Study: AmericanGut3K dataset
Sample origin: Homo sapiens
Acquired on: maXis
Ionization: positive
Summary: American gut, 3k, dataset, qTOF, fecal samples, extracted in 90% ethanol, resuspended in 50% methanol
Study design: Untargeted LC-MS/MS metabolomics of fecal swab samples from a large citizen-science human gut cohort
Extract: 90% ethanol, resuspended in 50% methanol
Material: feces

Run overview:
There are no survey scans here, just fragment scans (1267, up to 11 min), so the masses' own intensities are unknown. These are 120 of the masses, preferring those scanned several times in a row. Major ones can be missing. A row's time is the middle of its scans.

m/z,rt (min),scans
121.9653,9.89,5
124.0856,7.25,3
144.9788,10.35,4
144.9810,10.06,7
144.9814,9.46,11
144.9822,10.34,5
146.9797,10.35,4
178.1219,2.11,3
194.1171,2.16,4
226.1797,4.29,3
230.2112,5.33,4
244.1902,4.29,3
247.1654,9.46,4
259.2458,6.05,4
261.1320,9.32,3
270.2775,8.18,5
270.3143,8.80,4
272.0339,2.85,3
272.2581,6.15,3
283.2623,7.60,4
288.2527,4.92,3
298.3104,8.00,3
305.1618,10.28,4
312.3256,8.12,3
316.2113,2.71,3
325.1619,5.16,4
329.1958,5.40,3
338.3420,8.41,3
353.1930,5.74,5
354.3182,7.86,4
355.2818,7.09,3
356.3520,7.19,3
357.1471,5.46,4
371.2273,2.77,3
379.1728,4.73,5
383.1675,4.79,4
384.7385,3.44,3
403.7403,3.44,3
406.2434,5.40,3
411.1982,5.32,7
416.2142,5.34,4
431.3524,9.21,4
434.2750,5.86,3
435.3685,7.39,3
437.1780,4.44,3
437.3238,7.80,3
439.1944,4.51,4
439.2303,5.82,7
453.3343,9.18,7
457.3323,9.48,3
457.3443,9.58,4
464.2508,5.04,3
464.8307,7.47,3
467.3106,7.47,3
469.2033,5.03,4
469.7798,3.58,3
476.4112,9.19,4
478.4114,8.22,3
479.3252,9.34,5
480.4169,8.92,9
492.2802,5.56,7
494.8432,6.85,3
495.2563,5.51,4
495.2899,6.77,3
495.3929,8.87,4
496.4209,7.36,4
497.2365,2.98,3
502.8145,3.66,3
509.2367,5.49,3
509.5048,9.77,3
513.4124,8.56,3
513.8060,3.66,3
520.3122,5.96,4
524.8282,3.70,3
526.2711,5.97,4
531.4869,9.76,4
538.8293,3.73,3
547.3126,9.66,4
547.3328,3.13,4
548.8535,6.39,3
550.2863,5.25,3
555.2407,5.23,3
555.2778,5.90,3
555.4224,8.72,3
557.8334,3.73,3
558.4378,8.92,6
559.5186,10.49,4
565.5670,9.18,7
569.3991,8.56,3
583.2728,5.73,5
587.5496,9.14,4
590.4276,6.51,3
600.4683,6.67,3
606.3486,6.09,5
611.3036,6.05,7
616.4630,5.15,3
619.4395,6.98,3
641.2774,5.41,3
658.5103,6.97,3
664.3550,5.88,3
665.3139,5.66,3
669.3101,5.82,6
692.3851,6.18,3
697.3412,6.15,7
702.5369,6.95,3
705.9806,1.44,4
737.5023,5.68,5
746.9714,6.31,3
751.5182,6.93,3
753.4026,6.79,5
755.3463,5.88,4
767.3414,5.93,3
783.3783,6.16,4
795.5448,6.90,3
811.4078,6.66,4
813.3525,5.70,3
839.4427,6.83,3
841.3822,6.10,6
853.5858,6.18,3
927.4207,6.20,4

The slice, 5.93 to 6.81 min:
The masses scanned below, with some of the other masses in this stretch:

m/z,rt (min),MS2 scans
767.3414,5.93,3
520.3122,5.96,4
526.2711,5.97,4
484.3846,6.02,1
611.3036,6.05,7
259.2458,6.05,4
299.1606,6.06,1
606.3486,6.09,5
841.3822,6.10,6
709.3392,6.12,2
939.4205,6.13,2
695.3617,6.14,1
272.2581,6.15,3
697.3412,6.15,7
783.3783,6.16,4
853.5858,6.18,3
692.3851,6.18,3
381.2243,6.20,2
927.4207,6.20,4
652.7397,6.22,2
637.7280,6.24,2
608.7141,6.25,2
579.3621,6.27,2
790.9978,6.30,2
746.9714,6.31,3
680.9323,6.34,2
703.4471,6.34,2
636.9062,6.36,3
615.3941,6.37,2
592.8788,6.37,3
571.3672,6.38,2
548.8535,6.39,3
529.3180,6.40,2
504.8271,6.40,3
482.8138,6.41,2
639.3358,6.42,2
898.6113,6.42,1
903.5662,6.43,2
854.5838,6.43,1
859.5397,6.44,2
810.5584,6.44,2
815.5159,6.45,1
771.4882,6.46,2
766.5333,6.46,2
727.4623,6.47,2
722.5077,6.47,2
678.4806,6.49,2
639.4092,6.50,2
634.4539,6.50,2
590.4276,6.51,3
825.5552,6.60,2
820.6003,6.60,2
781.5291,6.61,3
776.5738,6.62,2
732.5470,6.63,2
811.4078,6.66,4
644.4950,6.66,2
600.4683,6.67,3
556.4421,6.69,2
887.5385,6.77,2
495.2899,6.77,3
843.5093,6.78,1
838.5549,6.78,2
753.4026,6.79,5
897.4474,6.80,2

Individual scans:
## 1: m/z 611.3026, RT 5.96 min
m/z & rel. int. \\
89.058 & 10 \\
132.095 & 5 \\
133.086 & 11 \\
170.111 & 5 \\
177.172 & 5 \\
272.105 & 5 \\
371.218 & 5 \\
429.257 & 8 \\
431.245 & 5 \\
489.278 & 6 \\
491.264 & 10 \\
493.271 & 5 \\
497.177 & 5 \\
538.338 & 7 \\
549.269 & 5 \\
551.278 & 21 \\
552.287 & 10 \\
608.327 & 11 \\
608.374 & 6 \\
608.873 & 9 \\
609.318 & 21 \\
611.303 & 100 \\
Neutral losses: C2H4O2 to 551.278. Ion formula probably C29H48NaO12+. This scan alone may not settle the call.

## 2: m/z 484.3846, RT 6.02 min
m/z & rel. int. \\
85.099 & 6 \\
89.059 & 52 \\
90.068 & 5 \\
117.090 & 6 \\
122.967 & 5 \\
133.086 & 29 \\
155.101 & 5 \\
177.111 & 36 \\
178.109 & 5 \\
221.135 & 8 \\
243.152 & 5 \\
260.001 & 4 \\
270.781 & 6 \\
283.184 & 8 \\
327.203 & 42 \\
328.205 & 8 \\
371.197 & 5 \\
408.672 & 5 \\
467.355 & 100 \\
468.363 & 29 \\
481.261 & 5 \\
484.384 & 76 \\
Neutral losses: NH3 to 467.355. Ion formula probably C24H54NO8+. This scan alone may not settle the call.
Structure candidates for C24H50O8 [M+NH4]+, most likely first:
  CCCCCCCCCCOCCOCCOCCOCCOCCOCCOCCO (0.20)
  not listed (0.80)

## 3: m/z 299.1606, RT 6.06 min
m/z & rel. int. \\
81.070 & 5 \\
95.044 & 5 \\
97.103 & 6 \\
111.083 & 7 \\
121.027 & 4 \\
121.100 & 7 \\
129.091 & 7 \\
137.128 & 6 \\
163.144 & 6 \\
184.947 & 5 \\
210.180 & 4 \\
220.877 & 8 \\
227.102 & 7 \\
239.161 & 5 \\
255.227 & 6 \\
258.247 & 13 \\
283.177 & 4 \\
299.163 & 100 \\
Ion formula probably C17H24NaO3+. This ion alone may not settle the call.

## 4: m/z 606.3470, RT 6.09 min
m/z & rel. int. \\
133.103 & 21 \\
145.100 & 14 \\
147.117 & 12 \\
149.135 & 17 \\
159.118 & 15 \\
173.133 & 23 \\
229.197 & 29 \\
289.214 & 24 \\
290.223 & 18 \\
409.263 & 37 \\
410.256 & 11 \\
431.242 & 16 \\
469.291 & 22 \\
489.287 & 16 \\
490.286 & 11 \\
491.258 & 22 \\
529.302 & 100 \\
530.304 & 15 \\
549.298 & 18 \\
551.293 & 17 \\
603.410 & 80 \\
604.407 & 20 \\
Ion formula probably C29H52NO12+. This scan alone may not settle the call.

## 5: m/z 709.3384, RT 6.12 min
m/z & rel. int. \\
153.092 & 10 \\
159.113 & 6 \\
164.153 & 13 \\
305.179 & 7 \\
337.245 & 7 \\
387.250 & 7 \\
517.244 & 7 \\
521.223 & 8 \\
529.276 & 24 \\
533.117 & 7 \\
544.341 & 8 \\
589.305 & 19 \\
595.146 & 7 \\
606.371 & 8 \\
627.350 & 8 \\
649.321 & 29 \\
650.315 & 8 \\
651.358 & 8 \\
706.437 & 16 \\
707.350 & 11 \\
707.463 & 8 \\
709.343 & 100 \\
Neutral losses: C6H12O6 to 529.276. Ion formula probably C34H54NaO14+. This scan alone may not settle the call.

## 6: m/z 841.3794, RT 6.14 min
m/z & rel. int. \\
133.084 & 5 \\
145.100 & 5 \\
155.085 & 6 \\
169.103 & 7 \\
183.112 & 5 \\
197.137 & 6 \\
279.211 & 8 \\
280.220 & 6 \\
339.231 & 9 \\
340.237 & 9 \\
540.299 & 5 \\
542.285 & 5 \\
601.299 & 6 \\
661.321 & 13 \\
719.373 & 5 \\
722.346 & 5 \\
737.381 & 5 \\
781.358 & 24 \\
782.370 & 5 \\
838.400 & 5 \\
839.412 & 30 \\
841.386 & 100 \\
Neutral losses: C2H4O2 to 781.358. Low-mass fragments fit 155.085 C12H11+.

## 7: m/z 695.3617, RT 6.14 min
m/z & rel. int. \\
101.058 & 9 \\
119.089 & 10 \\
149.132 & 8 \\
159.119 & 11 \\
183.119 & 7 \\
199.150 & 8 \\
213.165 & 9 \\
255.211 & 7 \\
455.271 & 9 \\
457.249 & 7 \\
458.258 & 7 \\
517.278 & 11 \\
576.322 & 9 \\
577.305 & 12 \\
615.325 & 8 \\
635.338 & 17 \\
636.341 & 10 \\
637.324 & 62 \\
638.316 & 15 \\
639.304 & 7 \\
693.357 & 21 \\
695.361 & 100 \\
Neutral losses: C2H4O2 to 635.338. Ion formula probably C36H55O13+. This scan alone may not settle the call.

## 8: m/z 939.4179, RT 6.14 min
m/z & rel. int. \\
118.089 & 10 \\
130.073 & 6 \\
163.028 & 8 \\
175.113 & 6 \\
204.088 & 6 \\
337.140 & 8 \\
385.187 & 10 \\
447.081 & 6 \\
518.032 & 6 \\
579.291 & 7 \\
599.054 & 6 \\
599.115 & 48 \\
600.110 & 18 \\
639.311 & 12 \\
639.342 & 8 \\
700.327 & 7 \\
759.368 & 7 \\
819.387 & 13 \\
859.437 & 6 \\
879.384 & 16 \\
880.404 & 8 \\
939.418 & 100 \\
Ion formula probably C44H68NaO20+.

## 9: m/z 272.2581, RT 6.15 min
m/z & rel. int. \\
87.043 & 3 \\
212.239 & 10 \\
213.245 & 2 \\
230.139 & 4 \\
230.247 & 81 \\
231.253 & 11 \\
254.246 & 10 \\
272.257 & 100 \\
Neutral losses: C2H2O to 230.247. Likely formula C16H33NO2 ([M+H]+, ion C16H34NO2+). This scan alone may not settle the call.

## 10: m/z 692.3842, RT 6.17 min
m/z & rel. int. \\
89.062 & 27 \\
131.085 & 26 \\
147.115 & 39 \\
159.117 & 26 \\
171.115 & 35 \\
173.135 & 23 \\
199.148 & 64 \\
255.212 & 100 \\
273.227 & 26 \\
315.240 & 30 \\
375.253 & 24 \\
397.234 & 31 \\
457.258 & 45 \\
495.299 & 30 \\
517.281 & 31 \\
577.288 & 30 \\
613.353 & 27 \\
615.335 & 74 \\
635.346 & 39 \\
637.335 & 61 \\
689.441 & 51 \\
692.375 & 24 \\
Ion formula probably C33H58NO14+. This scan alone may not settle the call.

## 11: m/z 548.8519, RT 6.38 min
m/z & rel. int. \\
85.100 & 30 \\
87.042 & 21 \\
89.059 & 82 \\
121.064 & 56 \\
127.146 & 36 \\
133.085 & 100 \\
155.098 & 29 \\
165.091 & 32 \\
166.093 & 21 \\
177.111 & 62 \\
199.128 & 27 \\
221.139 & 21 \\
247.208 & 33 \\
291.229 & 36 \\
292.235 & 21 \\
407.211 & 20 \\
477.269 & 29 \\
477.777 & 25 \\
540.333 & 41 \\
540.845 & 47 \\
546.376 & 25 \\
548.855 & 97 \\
Low-mass fragments fit 165.091 C10H13O2+, 89.059 C4H9O2+, 85.100 C6H13+.

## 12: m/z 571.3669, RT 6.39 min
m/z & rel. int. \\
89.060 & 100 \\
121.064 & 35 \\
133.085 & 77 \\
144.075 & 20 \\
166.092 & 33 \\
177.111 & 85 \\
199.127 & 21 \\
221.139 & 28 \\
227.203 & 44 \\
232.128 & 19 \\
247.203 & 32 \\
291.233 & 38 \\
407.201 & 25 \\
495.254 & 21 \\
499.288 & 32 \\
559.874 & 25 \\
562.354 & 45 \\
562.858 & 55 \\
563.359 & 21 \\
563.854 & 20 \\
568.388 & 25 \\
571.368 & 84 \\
Ion formula probably C27H55O12+. This scan alone may not settle the call.

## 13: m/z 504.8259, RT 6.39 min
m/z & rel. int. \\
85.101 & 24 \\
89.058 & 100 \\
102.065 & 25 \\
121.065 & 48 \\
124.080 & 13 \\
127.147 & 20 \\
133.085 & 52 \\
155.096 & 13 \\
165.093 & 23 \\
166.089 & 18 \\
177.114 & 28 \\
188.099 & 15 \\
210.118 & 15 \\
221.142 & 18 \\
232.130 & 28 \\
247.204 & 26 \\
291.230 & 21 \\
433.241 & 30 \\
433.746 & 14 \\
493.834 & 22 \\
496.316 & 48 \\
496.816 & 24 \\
Low-mass fragments fit 127.147 C9H19+, 121.065 C8H9O+, 102.065 C3H8N3O+, 85.101 C6H13+.

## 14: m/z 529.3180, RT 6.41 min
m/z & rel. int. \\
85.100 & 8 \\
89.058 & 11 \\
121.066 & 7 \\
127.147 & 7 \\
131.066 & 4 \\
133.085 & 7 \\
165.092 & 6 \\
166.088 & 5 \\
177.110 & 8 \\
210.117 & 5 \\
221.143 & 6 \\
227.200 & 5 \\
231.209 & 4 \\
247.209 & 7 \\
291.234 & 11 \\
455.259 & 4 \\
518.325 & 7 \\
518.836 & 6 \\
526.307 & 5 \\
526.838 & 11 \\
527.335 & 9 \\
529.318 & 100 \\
Low-mass fragments fit 165.092 C10H13O2+, 127.147 C9H19+, 85.100 C6H13+.

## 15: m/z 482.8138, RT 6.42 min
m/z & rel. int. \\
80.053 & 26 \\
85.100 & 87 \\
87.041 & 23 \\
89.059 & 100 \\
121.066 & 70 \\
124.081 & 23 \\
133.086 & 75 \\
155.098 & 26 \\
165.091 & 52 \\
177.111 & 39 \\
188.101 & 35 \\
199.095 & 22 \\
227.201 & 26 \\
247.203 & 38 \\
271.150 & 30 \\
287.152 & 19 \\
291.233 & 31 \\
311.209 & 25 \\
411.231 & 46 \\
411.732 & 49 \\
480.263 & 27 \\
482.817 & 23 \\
Low-mass fragments fit 133.086 C6H13O3+, 89.059 C4H9O2+.

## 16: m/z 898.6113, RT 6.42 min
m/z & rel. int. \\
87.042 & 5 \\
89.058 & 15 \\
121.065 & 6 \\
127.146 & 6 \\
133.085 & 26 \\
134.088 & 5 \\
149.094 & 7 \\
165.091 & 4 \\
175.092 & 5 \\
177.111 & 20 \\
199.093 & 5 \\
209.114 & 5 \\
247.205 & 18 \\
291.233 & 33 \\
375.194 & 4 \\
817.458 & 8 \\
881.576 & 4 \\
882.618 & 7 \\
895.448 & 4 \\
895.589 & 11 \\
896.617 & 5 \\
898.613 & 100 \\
[M+NH4]+ of C45H84O16; best candidate, uncertain: CCCCCCCCCc1ccc(OCCOCCOCCOCCOCCOCCOCCOCCOCCOCCOCCOCCOCCOCCOCCO)cc1.
Structure candidates for C45H84O16 [M+NH4]+, most likely first:
  CCCCCCCCCc1ccc(OCCOCCOCCOCCOCCOCCOCCOCCOCCOCCOCCOCCOCCOCCOCCO)cc1 (0.56)
  not listed (0.44)

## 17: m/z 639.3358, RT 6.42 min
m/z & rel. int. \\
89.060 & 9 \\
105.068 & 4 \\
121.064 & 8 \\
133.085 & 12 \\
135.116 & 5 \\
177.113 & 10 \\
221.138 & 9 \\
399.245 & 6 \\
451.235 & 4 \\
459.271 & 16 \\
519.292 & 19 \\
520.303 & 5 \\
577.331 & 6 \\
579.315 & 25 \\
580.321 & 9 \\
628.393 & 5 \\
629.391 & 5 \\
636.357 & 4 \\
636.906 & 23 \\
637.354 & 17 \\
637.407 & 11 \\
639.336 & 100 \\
Neutral losses: C2H4O2 to 579.315, C6H12O6 to 459.271. Ion formula probably C31H52NaO12+. This scan alone may not settle the call.
Structure candidates for C31H52O12 [M+Na]+, most likely first:
  CCCCCCCCCCCCCC(=O)OCC(O)CC1OC(COC(C)=O)C(OC(C)=O)C(OC(C)=O)C1OC(C)=O (0.07)
  CCCCCC(C=CC1C(OC(C)=O)CC(OC2OC(CO)C(O)C(O)C2O)C1CCCCCCC(=O)OC)OC(C)=O (in silico) (0.03)
  not listed (0.90)

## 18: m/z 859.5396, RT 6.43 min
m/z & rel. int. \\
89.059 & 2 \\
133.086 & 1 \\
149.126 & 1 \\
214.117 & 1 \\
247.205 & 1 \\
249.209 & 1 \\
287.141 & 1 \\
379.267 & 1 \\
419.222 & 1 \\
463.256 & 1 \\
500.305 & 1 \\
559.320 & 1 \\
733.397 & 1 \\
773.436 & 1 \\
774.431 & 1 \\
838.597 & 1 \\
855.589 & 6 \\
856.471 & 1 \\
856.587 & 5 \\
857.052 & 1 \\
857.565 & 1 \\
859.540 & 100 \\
Ion formula probably C43H80NaO15+. This scan alone may not settle the call.

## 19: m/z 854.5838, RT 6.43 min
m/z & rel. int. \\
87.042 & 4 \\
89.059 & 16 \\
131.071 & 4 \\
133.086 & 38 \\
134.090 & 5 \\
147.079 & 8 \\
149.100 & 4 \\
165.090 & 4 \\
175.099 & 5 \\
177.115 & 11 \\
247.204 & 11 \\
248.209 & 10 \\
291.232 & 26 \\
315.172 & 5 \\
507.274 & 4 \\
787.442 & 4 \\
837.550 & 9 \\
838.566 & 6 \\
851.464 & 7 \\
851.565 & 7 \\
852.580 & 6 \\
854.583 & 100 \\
Ion formula probably C43H84NO15+.

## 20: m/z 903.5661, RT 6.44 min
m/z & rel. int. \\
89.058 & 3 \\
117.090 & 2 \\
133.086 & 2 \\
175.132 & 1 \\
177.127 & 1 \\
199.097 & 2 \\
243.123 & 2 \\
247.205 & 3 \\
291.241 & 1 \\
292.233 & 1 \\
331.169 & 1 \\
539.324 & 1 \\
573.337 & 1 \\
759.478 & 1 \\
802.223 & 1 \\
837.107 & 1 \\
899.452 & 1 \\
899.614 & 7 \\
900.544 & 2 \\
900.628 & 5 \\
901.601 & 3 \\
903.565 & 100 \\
Comes out with scan 16, and the two masses fit one molecule, C45H84O16, as [M+NH4]+ there and [M+Na]+ here. So this ion is probably C45H84NaO16+.

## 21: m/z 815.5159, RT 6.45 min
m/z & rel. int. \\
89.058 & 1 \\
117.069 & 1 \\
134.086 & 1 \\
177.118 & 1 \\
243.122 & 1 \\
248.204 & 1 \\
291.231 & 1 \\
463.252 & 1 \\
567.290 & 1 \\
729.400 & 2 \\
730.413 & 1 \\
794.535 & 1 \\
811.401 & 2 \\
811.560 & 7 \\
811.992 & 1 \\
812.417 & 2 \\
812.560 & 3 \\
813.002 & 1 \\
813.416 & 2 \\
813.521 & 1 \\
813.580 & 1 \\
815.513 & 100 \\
Ion formula probably C41H76NaO14+. This ion alone may not settle the call.

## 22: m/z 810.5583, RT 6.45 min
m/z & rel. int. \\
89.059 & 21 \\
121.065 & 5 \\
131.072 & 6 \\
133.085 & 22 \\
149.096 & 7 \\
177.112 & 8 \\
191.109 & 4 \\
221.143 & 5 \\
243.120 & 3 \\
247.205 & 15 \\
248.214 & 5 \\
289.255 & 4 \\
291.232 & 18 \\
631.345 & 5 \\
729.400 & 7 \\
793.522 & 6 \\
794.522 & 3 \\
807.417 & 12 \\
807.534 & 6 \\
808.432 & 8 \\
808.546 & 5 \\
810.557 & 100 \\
Ion formula probably C41H80NO14+. This scan alone may not settle the call.

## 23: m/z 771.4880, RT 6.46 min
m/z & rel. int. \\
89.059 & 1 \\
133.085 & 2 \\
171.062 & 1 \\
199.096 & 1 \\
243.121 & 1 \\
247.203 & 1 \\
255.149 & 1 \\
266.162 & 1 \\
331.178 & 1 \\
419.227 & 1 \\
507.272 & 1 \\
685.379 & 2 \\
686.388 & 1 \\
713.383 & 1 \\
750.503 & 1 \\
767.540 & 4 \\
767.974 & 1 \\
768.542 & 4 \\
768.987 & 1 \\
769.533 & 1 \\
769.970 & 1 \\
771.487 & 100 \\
Ion formula probably C39H72NaO13+.

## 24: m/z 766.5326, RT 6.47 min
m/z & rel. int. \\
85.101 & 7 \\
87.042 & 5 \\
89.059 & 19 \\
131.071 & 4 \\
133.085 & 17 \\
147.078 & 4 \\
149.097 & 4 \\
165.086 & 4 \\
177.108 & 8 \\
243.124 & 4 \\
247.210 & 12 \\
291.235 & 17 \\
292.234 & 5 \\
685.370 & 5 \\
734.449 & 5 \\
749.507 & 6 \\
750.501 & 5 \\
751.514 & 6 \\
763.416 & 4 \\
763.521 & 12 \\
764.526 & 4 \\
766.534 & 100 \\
Neutral losses: NH3 to 749.507. Ion formula probably C39H76NO13+. This scan alone may not settle the call.

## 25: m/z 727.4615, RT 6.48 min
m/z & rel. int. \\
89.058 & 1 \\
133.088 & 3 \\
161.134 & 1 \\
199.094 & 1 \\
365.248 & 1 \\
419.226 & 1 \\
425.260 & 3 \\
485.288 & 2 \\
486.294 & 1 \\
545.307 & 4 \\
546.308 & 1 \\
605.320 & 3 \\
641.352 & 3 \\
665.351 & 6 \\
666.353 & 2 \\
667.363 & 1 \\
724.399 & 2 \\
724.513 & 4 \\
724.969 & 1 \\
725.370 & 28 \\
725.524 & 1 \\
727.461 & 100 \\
Ion formula probably C37H68NaO12+. This ion alone may not settle the call.

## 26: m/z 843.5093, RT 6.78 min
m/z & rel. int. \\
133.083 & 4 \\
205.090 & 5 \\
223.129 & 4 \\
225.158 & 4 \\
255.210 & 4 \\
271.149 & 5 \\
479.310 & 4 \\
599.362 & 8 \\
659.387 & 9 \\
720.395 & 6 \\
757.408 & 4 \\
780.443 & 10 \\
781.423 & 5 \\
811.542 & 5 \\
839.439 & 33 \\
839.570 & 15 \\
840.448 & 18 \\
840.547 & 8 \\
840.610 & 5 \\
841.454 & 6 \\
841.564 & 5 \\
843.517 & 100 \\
Not annotated.

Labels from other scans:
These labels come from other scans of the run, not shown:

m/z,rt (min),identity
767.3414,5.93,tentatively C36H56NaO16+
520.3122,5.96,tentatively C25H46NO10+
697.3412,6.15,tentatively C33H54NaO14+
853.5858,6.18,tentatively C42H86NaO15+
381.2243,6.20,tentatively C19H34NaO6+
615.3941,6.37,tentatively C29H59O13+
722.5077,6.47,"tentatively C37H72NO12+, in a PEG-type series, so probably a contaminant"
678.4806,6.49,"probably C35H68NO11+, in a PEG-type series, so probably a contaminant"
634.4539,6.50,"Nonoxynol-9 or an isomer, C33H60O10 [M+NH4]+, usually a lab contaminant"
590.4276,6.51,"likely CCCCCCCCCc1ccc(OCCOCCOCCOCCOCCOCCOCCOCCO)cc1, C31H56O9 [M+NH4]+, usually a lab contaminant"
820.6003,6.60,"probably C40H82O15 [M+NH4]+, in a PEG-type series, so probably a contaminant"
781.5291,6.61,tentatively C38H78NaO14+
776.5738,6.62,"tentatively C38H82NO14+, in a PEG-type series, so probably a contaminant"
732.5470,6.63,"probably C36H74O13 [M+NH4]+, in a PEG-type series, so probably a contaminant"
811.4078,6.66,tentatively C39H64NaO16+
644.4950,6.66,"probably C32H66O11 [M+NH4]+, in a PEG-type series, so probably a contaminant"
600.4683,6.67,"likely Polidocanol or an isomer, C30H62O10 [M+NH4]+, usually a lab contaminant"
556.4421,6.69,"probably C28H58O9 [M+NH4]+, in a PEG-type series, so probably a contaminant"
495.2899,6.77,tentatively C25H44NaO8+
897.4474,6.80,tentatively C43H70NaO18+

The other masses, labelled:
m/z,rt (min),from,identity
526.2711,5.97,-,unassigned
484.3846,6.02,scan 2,tentatively C24H54NO8+
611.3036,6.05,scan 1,tentatively C29H48NaO12+
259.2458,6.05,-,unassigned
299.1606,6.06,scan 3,tentatively C17H24NaO3+
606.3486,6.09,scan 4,tentatively C29H52NO12+
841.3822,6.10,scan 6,unassigned
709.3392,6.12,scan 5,tentatively C34H54NaO14+
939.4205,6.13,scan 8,tentatively C44H68NaO20+
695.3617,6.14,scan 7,tentatively C36H55O13+
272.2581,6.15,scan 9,probably C16H33NO2 [M+H]+
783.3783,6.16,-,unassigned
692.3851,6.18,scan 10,tentatively C33H58NO14+
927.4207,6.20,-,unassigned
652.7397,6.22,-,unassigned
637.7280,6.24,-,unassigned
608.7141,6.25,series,"likely a PEG-type polymer or detergent, one of a series 44.026 Da apart in neutral mass"
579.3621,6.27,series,"likely a PEG-type polymer or detergent, one of a series 44.026 Da apart in neutral mass"
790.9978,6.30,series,"likely a PEG-type polymer or detergent, one of a series 44.026 Da apart in neutral mass"
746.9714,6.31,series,"likely a PEG-type polymer or detergent, one of a series 44.026 Da apart in neutral mass"
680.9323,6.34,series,"likely a PEG-type polymer or detergent, one of a series 44.026 Da apart in neutral mass"
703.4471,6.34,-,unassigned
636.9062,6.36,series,"likely a PEG-type polymer or detergent, one of a series 44.026 Da apart in neutral mass"
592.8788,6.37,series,"likely a PEG-type polymer or detergent, one of a series 44.026 Da apart in neutral mass"
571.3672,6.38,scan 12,tentatively C27H55O12+
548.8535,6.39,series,"likely a PEG-type polymer or detergent, one of a series 44.026 Da apart in neutral mass"
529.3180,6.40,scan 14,unassigned
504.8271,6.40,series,"likely a PEG-type polymer or detergent, one of a series 44.026 Da apart in neutral mass"
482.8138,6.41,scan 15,unassigned
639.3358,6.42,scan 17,tentatively C31H52NaO12+
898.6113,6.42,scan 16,"tentatively CCCCCCCCCc1ccc(OCCOCCOCCOCCOCCOCCOCCOCCOCCOCCOCCOCCOCCOCCOCCO)cc1, C45H84O16 [M+NH4]+, usually a lab contaminant"
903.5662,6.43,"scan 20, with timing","probably [M+Na]+ of the molecule that gives 898.6113 (C45H84O16), usually a lab contaminant"
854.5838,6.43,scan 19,"tentatively C43H84NO15+, in a PEG-type series, so probably a contaminant"
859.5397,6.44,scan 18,"tentatively C43H80NaO15+, in a PEG-type series, so probably a contaminant"
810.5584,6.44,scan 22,"tentatively C41H80NO14+, in a PEG-type series, so probably a contaminant"
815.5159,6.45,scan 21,"tentatively C41H76NaO14+, in a PEG-type series, so probably a contaminant"
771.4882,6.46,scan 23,"tentatively C39H72NaO13+, in a PEG-type series, so probably a contaminant"
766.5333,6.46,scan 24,"tentatively C39H76NO13+, in a PEG-type series, so probably a contaminant"
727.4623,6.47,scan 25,"tentatively C37H68NaO12+, in a PEG-type series, so probably a contaminant"
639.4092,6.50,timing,"probably [M+Na]+ of the molecule that gives 634.4539 (Nonoxynol-9 or an isomer), usually a lab contaminant"
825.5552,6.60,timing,"probably [M+Na]+ of the molecule that gives 820.6003 (C40H82O15), in a PEG-type series, so probably a contaminant"
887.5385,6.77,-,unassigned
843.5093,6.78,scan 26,unassigned
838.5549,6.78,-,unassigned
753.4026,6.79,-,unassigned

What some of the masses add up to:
- At 6.42 min, 2 masses probably come from one molecule, tentatively CCCCCCCCCc1ccc(OCCOCCOCCOCCOCCOCCOCCOCCOCCOCCOCCOCCOCCOCCOCCO)cc1 (C45H84O16), usually a lab contaminant: 898.6113 [M+NH4]+ and 903.5662 [M+Na]+.
- At 6.50 min, 2 masses probably come from one molecule, Nonoxynol-9 or an isomer (C33H60O10), usually a lab contaminant: 634.4539 [M+NH4]+ and 639.4092 [M+Na]+.
- At 6.60 min, 2 masses probably come from one molecule, C40H82O15, in a PEG-type series, so probably a contaminant: 820.6003 [M+NH4]+ and 825.5552 [M+Na]+.